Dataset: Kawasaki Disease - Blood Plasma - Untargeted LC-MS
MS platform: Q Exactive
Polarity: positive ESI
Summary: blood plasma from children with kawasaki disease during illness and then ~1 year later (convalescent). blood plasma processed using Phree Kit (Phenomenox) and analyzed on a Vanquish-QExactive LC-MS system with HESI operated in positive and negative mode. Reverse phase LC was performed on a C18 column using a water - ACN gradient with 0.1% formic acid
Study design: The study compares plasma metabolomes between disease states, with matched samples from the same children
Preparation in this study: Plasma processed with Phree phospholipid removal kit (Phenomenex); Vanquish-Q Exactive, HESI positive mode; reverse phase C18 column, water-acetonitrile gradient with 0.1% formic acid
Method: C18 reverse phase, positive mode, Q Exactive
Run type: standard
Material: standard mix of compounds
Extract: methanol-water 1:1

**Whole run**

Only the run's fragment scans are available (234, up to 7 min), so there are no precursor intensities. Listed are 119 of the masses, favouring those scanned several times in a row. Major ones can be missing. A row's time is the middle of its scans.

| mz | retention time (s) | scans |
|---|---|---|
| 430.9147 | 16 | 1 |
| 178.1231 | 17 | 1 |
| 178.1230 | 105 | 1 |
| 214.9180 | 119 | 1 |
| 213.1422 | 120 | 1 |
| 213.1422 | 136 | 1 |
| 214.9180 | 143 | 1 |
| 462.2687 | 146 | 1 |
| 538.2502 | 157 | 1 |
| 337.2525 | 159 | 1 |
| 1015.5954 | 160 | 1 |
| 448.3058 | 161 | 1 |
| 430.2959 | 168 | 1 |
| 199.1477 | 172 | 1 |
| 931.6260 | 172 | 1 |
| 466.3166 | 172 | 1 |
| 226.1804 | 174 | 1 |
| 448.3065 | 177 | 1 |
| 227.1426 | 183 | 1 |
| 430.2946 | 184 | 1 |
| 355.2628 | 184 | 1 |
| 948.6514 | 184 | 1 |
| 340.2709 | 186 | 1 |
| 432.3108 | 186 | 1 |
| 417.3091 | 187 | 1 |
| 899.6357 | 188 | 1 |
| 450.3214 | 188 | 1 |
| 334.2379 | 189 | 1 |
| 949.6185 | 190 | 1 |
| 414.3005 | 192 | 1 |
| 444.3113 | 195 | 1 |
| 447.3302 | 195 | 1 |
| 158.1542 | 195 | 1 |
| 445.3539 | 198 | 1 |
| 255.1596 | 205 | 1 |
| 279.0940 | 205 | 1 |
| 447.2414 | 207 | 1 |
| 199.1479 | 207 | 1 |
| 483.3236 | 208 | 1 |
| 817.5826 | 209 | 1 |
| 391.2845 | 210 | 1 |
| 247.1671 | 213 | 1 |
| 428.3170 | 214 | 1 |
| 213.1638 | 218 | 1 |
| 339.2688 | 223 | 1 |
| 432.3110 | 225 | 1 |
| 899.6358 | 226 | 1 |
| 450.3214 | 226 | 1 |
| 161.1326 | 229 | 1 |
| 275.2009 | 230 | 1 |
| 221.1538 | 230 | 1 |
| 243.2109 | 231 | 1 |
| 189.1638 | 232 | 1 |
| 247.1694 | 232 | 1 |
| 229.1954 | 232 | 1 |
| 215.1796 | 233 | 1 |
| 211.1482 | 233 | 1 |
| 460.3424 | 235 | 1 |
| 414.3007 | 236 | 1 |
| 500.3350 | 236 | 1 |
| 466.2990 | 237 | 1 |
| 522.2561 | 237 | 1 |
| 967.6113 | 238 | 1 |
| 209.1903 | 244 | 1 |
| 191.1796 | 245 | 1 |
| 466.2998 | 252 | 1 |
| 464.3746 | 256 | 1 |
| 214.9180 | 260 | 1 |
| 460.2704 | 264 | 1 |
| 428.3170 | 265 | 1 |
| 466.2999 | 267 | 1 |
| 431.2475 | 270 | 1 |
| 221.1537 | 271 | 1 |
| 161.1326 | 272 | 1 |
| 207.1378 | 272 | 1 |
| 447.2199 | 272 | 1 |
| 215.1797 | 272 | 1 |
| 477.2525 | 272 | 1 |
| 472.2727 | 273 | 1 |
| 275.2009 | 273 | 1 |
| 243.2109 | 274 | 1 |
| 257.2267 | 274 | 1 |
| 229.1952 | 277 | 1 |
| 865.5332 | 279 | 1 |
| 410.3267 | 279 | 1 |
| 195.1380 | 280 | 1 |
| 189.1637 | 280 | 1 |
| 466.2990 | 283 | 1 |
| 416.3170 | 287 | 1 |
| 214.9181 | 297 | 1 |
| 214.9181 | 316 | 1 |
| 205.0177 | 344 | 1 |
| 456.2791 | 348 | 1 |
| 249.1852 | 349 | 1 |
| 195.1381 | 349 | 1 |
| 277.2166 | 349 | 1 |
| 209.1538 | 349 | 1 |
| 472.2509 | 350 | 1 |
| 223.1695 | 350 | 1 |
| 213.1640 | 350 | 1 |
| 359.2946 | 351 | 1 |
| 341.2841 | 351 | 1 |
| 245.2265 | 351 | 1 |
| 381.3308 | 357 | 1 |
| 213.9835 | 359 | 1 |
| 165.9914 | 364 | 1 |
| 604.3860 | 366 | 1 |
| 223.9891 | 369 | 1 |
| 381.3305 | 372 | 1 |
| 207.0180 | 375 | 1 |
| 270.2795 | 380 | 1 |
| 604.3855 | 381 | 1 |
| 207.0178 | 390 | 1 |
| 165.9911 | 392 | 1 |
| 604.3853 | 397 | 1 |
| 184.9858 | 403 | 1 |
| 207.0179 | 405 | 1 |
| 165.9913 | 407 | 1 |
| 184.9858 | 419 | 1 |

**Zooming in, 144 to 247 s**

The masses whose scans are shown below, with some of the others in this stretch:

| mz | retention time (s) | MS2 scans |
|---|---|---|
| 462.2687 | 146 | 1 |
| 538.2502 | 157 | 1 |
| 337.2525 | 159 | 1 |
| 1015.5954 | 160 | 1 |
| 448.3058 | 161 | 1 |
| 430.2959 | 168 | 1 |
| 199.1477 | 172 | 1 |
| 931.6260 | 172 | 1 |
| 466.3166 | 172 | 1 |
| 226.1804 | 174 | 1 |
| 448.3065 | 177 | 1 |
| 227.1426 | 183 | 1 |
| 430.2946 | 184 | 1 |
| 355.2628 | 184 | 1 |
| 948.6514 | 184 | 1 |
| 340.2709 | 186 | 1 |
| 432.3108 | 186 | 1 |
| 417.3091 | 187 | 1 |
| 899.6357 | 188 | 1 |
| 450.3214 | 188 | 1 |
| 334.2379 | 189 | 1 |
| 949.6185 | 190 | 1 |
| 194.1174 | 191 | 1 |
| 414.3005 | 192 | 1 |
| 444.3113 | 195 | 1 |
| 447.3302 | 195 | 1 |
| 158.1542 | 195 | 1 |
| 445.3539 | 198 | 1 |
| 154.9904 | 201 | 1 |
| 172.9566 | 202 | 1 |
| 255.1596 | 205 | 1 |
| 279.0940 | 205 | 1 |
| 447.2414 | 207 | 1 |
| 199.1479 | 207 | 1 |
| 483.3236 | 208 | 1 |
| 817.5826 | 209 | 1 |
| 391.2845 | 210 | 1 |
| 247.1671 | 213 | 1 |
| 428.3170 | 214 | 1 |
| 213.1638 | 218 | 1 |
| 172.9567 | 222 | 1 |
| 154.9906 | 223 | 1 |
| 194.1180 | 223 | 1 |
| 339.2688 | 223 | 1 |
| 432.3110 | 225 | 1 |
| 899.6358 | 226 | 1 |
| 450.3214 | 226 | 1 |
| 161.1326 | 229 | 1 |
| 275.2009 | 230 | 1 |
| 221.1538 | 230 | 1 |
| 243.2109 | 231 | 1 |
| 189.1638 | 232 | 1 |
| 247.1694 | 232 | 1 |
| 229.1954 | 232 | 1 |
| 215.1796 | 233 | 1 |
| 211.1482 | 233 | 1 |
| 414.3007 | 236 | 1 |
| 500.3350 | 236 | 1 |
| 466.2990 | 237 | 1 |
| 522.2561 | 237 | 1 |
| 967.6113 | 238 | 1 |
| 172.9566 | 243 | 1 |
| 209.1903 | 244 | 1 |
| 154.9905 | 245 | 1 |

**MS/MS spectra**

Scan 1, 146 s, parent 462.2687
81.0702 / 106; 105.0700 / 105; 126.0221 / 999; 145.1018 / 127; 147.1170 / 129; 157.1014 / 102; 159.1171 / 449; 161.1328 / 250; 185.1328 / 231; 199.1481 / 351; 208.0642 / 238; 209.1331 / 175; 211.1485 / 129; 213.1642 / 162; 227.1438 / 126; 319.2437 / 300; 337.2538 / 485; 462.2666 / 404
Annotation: Level 3: related to the [M+H-2H2O]+ ion of taurohyocholic acid, CC(CCC(=O)NCCS(=O)(=O)O)C1CCC2C3C(O)C(O)C4CC(O)CCC4(C)C3CCC12C, with -H2O (-18.0106 Da). That gives C26H40NO4S+. The link is tentative.
Peak formulas, by exact mass: 81.0702 C6H9+ | 105.0700 C8H9+ | 126.0221 C2H8NO3S+ | 145.1018 C11H13+ | 157.1014 C12H13+ | 159.1171 C12H15+ | 161.1328 C12H17+ | 185.1328 C14H17+ | 199.1481 C15H19+ | 208.0642 C7H14NO4S+ | 209.1331 C16H17+ | 213.1642 C16H21+ | 227.1438 C16H19O+ | 337.2538 C24H33O+ (C2H7NO3S lost) | 462.2666 C26H40NO4S+ precursor

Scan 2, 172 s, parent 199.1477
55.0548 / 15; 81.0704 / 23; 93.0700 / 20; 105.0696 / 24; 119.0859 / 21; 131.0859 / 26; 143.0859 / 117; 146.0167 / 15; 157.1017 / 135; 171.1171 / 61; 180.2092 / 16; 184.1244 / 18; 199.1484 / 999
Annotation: The ion is C15H19+.
Peak formulas, by exact mass: 55.0548 C4H7+ (C11H12 lost) | 81.0704 C6H9+ (C9H10 lost) | 93.0700 C7H9+ (C8H10 lost) | 105.0696 C8H9+ (C7H10 lost) | 119.0859 C9H11+ (C6H8 lost) | 131.0859 C10H11+ (C5H8 lost) | 143.0859 C11H11+ (C4H8 lost) | 157.1017 C12H13+ (C3H6 lost) | 171.1171 C13H15+ (C2H4 lost) | 184.1244 C14H16+• | 199.1484 C15H19+ precursor

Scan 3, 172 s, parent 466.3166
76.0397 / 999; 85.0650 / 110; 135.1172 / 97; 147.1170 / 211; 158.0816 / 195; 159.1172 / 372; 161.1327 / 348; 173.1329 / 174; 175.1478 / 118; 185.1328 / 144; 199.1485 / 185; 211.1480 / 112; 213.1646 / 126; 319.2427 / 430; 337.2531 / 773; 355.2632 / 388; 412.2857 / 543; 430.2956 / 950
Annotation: Tentatively glycohyocholic acid, CC(CCC(=O)NCC(=O)O)C1CCC2C3C(O)C(O)C4CC(O)CCC4(C)C3CCC12C (C26H43NO6, [M+H]+).
Structure candidates for C26H43NO6 [M+H]+, most likely first: glycohyocholic acid, CC(CCC(=O)NCC(=O)O)C1CCC2C3C(O)C(O)C4CC(O)CCC4(C)C3CCC12C: 69% | something else: 31%
Peak formulas, by exact mass: 76.0397 C2H6NO2+ | 85.0650 C5H9O+ | 158.0816 C7H12NO3+ | 159.1172 C12H15+ | 161.1327 C12H17+ | 173.1329 C13H17+ | 175.1478 C13H19+ | 185.1328 C14H17+ | 199.1485 C15H19+ | 211.1480 C16H19+ | 213.1646 C16H21+ | 319.2427 C24H31+ | 337.2531 C24H33O+ | 355.2632 C24H35O2+ | 412.2857 C26H38NO3+ (3 H2O lost) | 430.2956 C26H40NO4+ (2 H2O lost)

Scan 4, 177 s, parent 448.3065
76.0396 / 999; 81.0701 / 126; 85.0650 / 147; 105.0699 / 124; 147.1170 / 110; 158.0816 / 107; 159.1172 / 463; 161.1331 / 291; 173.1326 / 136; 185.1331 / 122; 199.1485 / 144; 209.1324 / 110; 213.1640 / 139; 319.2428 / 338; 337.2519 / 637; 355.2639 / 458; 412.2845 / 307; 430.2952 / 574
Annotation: Comes out with scan 3, and together they fit one molecule, C26H43NO6, as [M+H]+ there and [M+H-H2O]+ here. That would make the ion C26H42NO5+.
Structure candidates for C26H41NO5 [M+H]+, most likely first: 7-oxo-glycolithocholate, CC(CCC(=O)NCC(=O)O)C1CCC2C3C(=O)CC4CC(O)CCC4(C)C3CCC12C: 18% | CC(CCC(=O)NCC(=O)O)C1CCC2C3CC(=O)C4CC(O)CCC4(C)C3CCC12C (in silico): 3% | something else: 79%
Peak formulas, by exact mass: 76.0396 C2H6NO2+ | 81.0701 C6H9+ | 85.0650 C5H9O+ | 105.0699 C8H9+ | 158.0816 C7H12NO3+ | 159.1172 C12H15+ | 161.1331 C12H17+ | 173.1326 C13H17+ | 185.1331 C14H17+ | 199.1485 C15H19+ | 209.1324 C16H17+ | 213.1640 C16H21+ | 319.2428 C24H31+ | 337.2519 C24H33O+ | 355.2639 C24H35O2+ (C2H7NO3 lost) | 412.2845 C26H38NO3+ (2 H2O lost) | 430.2952 C26H40NO4+ (H2O lost)

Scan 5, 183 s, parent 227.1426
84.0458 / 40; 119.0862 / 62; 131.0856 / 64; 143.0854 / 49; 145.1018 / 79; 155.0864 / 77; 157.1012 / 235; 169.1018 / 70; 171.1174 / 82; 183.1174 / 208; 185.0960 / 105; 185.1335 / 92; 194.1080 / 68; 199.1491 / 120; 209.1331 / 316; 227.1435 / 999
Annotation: The ion is C16H19O+.
Peak formulas, by exact mass: 119.0862 C9H11+ (C7H8O lost) | 131.0856 C10H11+ (C6H8O lost) | 143.0854 C11H11+ (C5H8O lost) | 145.1018 C11H13+ (C5H6O lost) | 155.0864 C12H11+ (C4H8O lost) | 157.1012 C12H13+ (C4H6O lost) | 169.1018 C13H13+ (C3H6O lost) | 171.1174 C13H15+ (C3H4O lost) | 183.1174 C14H15+ (C2H4O lost) | 185.0960 C13H13O+ (C3H6 lost) | 185.1335 C14H17+ (C2H2O lost) | 199.1491 C15H19+ (CO lost) | 209.1331 C16H17+ (H2O lost) | 227.1435 C16H19O+ precursor

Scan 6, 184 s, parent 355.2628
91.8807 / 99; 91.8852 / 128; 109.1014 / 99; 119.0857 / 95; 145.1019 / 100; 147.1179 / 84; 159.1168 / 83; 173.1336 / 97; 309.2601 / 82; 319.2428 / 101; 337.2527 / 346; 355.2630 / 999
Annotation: Best ion formula, uncertain: C24H35O2+.
Structure candidates, most likely first: C=C1C(=O)C2C3CCC(CCCC(=O)O)C3(C)CCC2C2(C)CCCCC12 as [M+H-H2O]+: 8% | 12-Ketolithocholic acid, CC(CCC(=O)O)C1CCC2C3CCC4CC(O)CCC4(C)C3CC(=O)C12C as [M+H-2H2O]+: 3% | something else: 89%
Peak formulas, by exact mass: 109.1014 C8H13+ | 119.0857 C9H11+ | 145.1019 C11H13+ | 159.1168 C12H15+ (C12H20O2 lost) | 173.1336 C13H17+ (C11H18O2 lost) | 319.2428 C24H31+ (2 H2O lost) | 337.2527 C24H33O+ (H2O lost) | 355.2630 C24H35O2+ precursor

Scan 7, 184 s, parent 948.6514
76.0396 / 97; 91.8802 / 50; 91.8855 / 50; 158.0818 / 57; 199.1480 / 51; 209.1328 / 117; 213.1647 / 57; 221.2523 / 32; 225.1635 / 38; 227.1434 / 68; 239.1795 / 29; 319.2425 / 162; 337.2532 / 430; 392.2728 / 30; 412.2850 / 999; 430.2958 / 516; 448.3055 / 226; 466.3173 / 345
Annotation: The ion is C52H90N3O12+. This ion alone may not settle the call.
Peak formulas, by exact mass: 76.0396 C2H6NO2+ | 158.0818 C7H12NO3+ | 199.1480 C15H19+ | 209.1328 C16H17+ | 213.1647 C16H21+ | 227.1434 C16H19O+ | 319.2425 C24H31+ | 337.2532 C24H33O+ | 412.2850 C26H38NO3+ | 430.2958 C26H40NO4+ | 448.3055 C26H42NO5+ | 466.3173 C26H44NO6+

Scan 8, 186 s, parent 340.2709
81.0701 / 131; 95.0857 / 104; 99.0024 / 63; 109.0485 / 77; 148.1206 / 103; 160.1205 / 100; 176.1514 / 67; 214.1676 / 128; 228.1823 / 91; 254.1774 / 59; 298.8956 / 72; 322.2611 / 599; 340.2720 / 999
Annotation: Neutral losses: H2O to 322.2611. Low-mass fragments fit 95.0857 C7H11+, 81.0701 C6H9+. Formula: undetermined. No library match.

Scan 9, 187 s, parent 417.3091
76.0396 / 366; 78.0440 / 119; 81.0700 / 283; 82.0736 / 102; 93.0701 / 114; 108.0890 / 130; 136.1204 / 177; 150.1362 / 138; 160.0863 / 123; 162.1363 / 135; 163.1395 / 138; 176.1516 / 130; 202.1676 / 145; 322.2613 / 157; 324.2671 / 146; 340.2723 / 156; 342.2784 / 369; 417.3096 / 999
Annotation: Neutral losses: C2H5NO2 to 342.2784. Low-mass fragments fit 93.0701 C7H9+, 81.0700 C6H9+, 76.0396 C2H6NO2+. Formula: undetermined. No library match.

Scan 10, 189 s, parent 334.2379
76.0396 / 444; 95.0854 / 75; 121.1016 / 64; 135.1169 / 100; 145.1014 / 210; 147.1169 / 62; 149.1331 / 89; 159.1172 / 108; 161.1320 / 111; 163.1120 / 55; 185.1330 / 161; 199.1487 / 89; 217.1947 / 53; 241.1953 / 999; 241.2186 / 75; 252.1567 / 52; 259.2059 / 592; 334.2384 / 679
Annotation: The ion is C20H32NO3+.
Peak formulas, by exact mass: 76.0396 C2H6NO2+ | 95.0854 C7H11+ | 145.1014 C11H13+ (C9H19NO3 lost) | 149.1331 C11H17+ (C9H15NO3 lost) | 159.1172 C12H15+ (C8H17NO3 lost) | 161.1320 C12H17+ (C8H15NO3 lost) | 163.1120 C11H15O+ (C9H17NO2 lost) | 185.1330 C14H17+ (C6H15NO3 lost) | 199.1487 C15H19+ (C5H13NO3 lost) | 217.1947 C16H25+ (C4H7NO3 lost) | 241.1953 C18H25+ (C2H7NO3 lost) | 259.2059 C18H27O+ (C2H5NO2 lost) | 334.2384 C20H32NO3+ precursor

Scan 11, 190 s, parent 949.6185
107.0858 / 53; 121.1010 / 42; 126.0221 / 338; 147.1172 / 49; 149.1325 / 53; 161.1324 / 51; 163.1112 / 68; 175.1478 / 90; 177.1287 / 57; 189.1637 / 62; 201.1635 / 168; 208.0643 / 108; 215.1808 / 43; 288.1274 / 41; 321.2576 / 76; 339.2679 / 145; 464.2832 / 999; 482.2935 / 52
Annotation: Low-mass fragments fit 161.1324 C12H17+, 149.1325 C11H17+, 107.0858 C8H11+. Formula: undetermined. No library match.

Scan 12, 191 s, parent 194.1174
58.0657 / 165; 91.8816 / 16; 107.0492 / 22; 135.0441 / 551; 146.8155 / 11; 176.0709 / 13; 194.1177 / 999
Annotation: Tentatively (4-carboxyphenyl)methyl-trimethylazanium, C[N+](C)(C)Cc1ccc(C(=O)O)cc1 (C11H16NO2, [M]+).
Structure candidates for C11H16NO2 [M]+, most likely first: (4-carboxyphenyl)methyl-trimethylazanium, C[N+](C)(C)Cc1ccc(C(=O)O)cc1: 58% | (3-carboxyphenyl)methyl-trimethylazanium, C[N+](C)(C)Cc1cccc(C(=O)O)c1: 6% | something else: 36%
Peak formulas, by exact mass: 58.0657 C3H8N+ (C8H8O2 lost) | 135.0441 C8H7O2+ (C3H9N lost) | 194.1177 C11H16NO2+ precursor

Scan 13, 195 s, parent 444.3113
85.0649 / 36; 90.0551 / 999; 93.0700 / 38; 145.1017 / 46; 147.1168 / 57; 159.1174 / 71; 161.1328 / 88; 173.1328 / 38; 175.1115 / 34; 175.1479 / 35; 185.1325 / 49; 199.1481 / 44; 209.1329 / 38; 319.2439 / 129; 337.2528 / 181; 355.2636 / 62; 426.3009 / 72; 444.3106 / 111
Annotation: C27H42NO4+; most likely C27H45NO6 as [M+H-2H2O]+. No structure assigned.
Structure candidates for C27H45NO6 [M+H-2H2O]+, most likely first: Ala-aMCA, CC(NC(=O)CCC(C)C1CCC2C3C(O)C(O)C4CC(O)CCC4(C)C3CCC12C)C(=O)O (in silico): 22% | something else: 78%
Peak formulas, by exact mass: 90.0551 C3H8NO2+ | 145.1017 C11H13+ | 159.1174 C12H15+ | 161.1328 C12H17+ | 185.1325 C14H17+ | 199.1481 C15H19+ | 337.2528 C24H33O+ (C3H9NO3 lost) | 355.2636 C24H35O2+ (C3H7NO2 lost) | 426.3009 C27H40NO3+ (H2O lost) | 444.3106 C27H42NO4+ precursor

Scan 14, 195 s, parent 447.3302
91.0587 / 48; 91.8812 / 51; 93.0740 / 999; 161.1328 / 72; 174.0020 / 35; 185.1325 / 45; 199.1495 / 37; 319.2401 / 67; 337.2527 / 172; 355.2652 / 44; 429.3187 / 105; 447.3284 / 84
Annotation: Neutral losses: H2O to 429.3187. Low-mass fragments fit 161.1328 C12H17+. Formula: undetermined. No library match.

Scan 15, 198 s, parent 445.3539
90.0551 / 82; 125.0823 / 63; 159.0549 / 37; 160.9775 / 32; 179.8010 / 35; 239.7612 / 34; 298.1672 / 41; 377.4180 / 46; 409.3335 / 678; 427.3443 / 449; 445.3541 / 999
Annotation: C26H45N4O2+; most likely C26H44N4O2 as [M+H]+. No structure assigned.
Structure candidates for C26H44N4O2 [M+H]+, most likely first: CCC1C(O)C2C3CCC(C(C)CCc4nn[nH]n4)C3(C)CCC2C2(C)CCC(O)CC12: 20% | CCC1C(O)C2C3CCC(CCCc4nc(N)n[nH]4)C3(C)CCC2C2(C)CCC(O)CC12: 6% | CC(CCc1nc(N)n[nH]1)C1CCC2C3C(CCC12C)C1(C)CCC(O)CC1CC3(C)O (in silico): 3% | something else: 71%
Peak formulas, by exact mass: 90.0551 C3H8NO2+ | 125.0823 C5H9N4+ | 159.0549 C9H7N2O+ | 409.3335 C26H41N4+ (2 H2O lost) | 427.3443 C26H43N4O+ (H2O lost) | 445.3541 C26H45N4O2+ precursor

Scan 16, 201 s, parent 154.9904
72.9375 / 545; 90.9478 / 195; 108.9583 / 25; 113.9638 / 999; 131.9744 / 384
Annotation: Likely inorganic or metal-containing ion.

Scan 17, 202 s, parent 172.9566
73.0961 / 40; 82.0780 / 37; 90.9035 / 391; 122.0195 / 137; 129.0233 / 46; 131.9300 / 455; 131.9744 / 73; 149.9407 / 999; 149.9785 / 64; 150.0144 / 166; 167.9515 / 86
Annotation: Likely inorganic or metal-containing ion.

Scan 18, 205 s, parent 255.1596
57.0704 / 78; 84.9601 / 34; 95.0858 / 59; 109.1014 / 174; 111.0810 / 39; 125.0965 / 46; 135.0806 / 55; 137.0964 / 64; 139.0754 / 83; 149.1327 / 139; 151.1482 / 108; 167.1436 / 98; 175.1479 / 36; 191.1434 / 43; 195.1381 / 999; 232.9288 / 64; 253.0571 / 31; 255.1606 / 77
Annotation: C14H23O4+; most likely C14H22O4 as [M+H]+. No structure assigned.
Peak formulas, by exact mass: 57.0704 C4H9+ (C10H14O4 lost) | 95.0858 C7H11+ (C7H12O4 lost) | 109.1014 C8H13+ (C6H10O4 lost) | 125.0965 C8H13O+ (C6H10O3 lost) | 135.0806 C9H11O+ (C5H12O3 lost) | 137.0964 C9H13O+ (C5H10O3 lost) | 139.0754 C8H11O2+ (C6H12O2 lost) | 149.1327 C11H17+ (C3H6O4 lost) | 151.1482 C11H19+ (C3H4O4 lost) | 167.1436 C11H19O+ (C3H4O3 lost) | 191.1434 C13H19O+ (CH2O2 + H2O lost) | 195.1381 C12H19O2+ (C2H4O2 lost) | 255.1606 C14H23O4+ precursor

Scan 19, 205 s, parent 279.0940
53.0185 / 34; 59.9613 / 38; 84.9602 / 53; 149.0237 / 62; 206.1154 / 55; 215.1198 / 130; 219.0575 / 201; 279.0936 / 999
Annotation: Best ion formula, uncertain: C18H16OP+. This scan alone may not settle the call.

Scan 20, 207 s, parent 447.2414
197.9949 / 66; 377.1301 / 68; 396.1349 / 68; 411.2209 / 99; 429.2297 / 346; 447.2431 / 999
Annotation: Neutral losses: 2 H2O to 411.2209. Candidate ion formulas, none certain: C25H36ClN2O3+, score 0.41. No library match.

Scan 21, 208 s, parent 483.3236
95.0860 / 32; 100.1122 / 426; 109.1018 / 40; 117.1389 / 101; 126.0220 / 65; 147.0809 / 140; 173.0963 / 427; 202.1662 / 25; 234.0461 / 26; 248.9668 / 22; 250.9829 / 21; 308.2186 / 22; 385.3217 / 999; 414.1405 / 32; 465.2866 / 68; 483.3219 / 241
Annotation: Low-mass fragments fit 117.1389 C6H17N2+, 100.1122 C6H14N+. Candidate ion formulas, none certain: C29H43N2O4+, score 0.09. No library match.

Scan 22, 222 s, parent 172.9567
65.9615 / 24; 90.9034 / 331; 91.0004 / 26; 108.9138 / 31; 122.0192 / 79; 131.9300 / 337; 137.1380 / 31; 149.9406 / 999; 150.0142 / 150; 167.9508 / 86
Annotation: Likely inorganic or metal-containing ion.

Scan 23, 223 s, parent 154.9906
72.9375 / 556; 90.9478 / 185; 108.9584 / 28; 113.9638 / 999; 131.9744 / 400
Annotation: Likely inorganic or metal-containing ion.

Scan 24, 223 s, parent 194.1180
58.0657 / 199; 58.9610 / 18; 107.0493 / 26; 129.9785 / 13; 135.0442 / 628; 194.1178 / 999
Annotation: Tentatively (4-carboxyphenyl)methyl-trimethylazanium, C[N+](C)(C)Cc1ccc(C(=O)O)cc1 (C11H16NO2, [M]+).
Structure candidates for C11H16NO2 [M]+, most likely first: (4-carboxyphenyl)methyl-trimethylazanium, C[N+](C)(C)Cc1ccc(C(=O)O)cc1: 58% | (3-carboxyphenyl)methyl-trimethylazanium, C[N+](C)(C)Cc1cccc(C(=O)O)c1: 6% | something else: 36%
Peak formulas, by exact mass: 58.0657 C3H8N+ (C8H8O2 lost) | 107.0493 C7H7O+ (C4H9NO lost) | 135.0442 C8H7O2+ (C3H9N lost) | 194.1178 C11H16NO2+ precursor

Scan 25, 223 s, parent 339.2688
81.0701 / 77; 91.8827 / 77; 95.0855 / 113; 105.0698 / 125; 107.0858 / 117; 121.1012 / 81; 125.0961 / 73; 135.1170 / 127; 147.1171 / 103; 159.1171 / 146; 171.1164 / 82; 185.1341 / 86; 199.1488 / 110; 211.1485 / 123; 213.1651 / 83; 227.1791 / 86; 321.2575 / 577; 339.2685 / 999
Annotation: Best ion formula, uncertain: C24H35O+. May be an in-source fragment.
Peak formulas, by exact mass: 81.0701 C6H9+ | 95.0855 C7H11+ | 105.0698 C8H9+ | 107.0858 C8H11+ | 125.0961 C8H13O+ | 159.1171 C12H15+ (C12H20O lost) | 171.1164 C13H15+ (C11H20O lost) | 199.1488 C15H19+ (C9H16O lost) | 211.1485 C16H19+ (C8H16O lost) | 227.1791 C17H23+ (C7H12O lost) | 321.2575 C24H33+ (H2O lost) | 339.2685 C24H35O+ precursor

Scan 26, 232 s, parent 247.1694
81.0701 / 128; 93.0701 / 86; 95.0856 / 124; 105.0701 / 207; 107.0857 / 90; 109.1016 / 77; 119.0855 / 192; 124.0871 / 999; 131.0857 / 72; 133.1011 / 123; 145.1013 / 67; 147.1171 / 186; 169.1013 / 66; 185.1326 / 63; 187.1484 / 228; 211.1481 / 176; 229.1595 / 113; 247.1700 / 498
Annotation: The ion is C16H23O2+.
Peak formulas, by exact mass: 81.0701 C6H9+ (C10H14O2 lost) | 93.0701 C7H9+ (C9H14O2 lost) | 95.0856 C7H11+ (C9H12O2 lost) | 105.0701 C8H9+ (C8H14O2 lost) | 107.0857 C8H11+ (C8H12O2 lost) | 109.1016 C8H13+ (C8H10O2 lost) | 119.0855 C9H11+ (C7H12O2 lost) | 131.0857 C10H11+ (C6H12O2 lost) | 145.1013 C11H13+ (C5H10O2 lost) | 169.1013 C13H13+ | 185.1326 C14H17+ (C2H6O2 lost) | 187.1484 C14H19+ (C2H4O2 lost) | 211.1481 C16H19+ (2 H2O lost) | 229.1595 C16H21O+ (H2O lost) | 247.1700 C16H23O2+ precursor

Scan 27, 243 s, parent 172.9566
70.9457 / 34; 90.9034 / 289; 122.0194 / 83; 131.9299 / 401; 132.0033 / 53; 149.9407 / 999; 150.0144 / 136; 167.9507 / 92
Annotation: Likely inorganic or metal-containing ion.

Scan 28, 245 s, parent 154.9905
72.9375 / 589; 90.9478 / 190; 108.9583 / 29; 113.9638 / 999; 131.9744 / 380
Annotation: Likely inorganic or metal-containing ion.

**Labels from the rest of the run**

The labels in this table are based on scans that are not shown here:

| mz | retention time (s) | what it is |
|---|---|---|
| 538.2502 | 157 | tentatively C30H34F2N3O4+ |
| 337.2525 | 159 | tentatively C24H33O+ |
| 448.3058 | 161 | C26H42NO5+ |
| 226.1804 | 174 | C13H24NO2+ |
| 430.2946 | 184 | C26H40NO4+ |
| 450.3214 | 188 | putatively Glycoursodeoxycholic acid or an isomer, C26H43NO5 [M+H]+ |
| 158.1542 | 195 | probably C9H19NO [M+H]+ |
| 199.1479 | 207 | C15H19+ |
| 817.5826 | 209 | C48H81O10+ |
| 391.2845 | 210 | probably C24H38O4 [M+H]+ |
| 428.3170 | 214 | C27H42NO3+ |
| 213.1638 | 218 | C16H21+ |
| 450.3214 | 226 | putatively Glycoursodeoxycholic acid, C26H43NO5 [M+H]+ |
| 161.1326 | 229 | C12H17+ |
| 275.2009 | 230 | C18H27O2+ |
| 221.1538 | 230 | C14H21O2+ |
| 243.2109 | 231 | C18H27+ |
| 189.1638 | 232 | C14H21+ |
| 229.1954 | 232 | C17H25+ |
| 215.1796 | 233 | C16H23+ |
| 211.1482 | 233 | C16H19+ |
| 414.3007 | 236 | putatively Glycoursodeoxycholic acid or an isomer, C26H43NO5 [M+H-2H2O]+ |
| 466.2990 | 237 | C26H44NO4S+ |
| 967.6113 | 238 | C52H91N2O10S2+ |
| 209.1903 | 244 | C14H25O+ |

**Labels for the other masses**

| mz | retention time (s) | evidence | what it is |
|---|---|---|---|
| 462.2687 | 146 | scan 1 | C26H40NO4S+ |
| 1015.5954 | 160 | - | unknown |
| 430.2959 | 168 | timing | probably [M+H-2H2O]+ of the molecule that gives 466.3166 (tentatively glycohyocholic acid) |
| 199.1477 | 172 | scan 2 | C15H19+ |
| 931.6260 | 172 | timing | probably [2M+H]+ of the molecule that gives 466.3166 (tentatively glycohyocholic acid) |
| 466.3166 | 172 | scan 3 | tentatively glycohyocholic acid, C26H43NO6 [M+H]+ |
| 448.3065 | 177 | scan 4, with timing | probably [M+H-H2O]+ of the molecule that gives 466.3166 (tentatively glycohyocholic acid) |
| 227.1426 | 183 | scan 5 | C16H19O+ |
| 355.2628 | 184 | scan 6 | tentatively C24H35O2+ |
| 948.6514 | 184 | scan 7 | probably C52H90N3O12+ |
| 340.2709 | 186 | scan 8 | unknown |
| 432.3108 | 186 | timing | probably [M+H-H2O]+ of the molecule that gives 450.3214 (putatively Glycoursodeoxycholic acid or an isomer) |
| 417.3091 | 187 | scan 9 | unknown |
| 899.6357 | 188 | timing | probably [2M+H]+ of the molecule that gives 450.3214 (putatively Glycoursodeoxycholic acid or an isomer) |
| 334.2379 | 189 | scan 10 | C20H32NO3+ |
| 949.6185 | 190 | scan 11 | unknown |
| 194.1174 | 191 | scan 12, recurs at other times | tentatively (4-carboxyphenyl)methyl-trimethylazanium, C11H16NO2 [M]+, usually a lab contaminant (perhaps background, or a peak's tail) |
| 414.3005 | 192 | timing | probably [M+H-2H2O]+ of the molecule that gives 450.3214 (putatively Glycoursodeoxycholic acid or an isomer) |
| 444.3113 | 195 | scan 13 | probably C27H45NO6 [M+H-2H2O]+ |
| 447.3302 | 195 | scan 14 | unknown |
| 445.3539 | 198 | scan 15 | probably C26H44N4O2 [M+H]+ |
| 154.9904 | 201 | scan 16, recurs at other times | probably an inorganic or metal-containing ion (perhaps background, or a peak's tail) |
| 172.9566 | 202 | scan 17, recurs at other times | probably an inorganic or metal-containing ion (perhaps background, or a peak's tail) |
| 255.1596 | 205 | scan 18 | probably C14H22O4 [M+H]+ |
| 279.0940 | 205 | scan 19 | tentatively C18H16OP+ |
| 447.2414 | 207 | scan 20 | unknown |
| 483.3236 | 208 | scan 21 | unknown |
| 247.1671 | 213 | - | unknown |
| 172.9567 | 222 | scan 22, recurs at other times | probably an inorganic or metal-containing ion (perhaps background, or a peak's tail) |
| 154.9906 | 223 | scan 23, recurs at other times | probably an inorganic or metal-containing ion (perhaps background, or a peak's tail) |
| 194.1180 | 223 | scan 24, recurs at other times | tentatively (4-carboxyphenyl)methyl-trimethylazanium, C11H16NO2 [M]+, usually a lab contaminant (perhaps background, or a peak's tail) |
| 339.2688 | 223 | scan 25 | tentatively C24H35O+ |
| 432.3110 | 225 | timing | probably [M+H-H2O]+ of the molecule that gives 450.3214 (putatively Glycoursodeoxycholic acid) |
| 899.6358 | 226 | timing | probably [2M+H]+ of the molecule that gives 450.3214 (putatively Glycoursodeoxycholic acid) |
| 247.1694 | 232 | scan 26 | C16H23O2+ |
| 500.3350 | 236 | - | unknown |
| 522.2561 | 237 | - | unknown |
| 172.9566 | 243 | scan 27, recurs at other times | probably an inorganic or metal-containing ion (perhaps background, or a peak's tail) |
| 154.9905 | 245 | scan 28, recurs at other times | probably an inorganic or metal-containing ion (perhaps background, or a peak's tail) |

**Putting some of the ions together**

- At 172 s, 4 masses probably come from one molecule, tentatively glycohyocholic acid (C26H43NO6): 466.3166 [M+H]+, 448.3065 [M+H-H2O]+, 430.2959 [M+H-2H2O]+ and 931.6260 [2M+H]+.
- At 188 s, 4 masses probably come from one molecule, putatively Glycoursodeoxycholic acid or an isomer (C26H43NO5): 450.3214 [M+H]+, 432.3108 [M+H-H2O]+, 414.3005 [M+H-2H2O]+ and 899.6357 [2M+H]+.
- At 226 s, 3 masses probably come from one molecule, putatively Glycoursodeoxycholic acid (C26H43NO5): 450.3214 [M+H]+, 432.3110 [M+H-H2O]+ and 899.6358 [2M+H]+.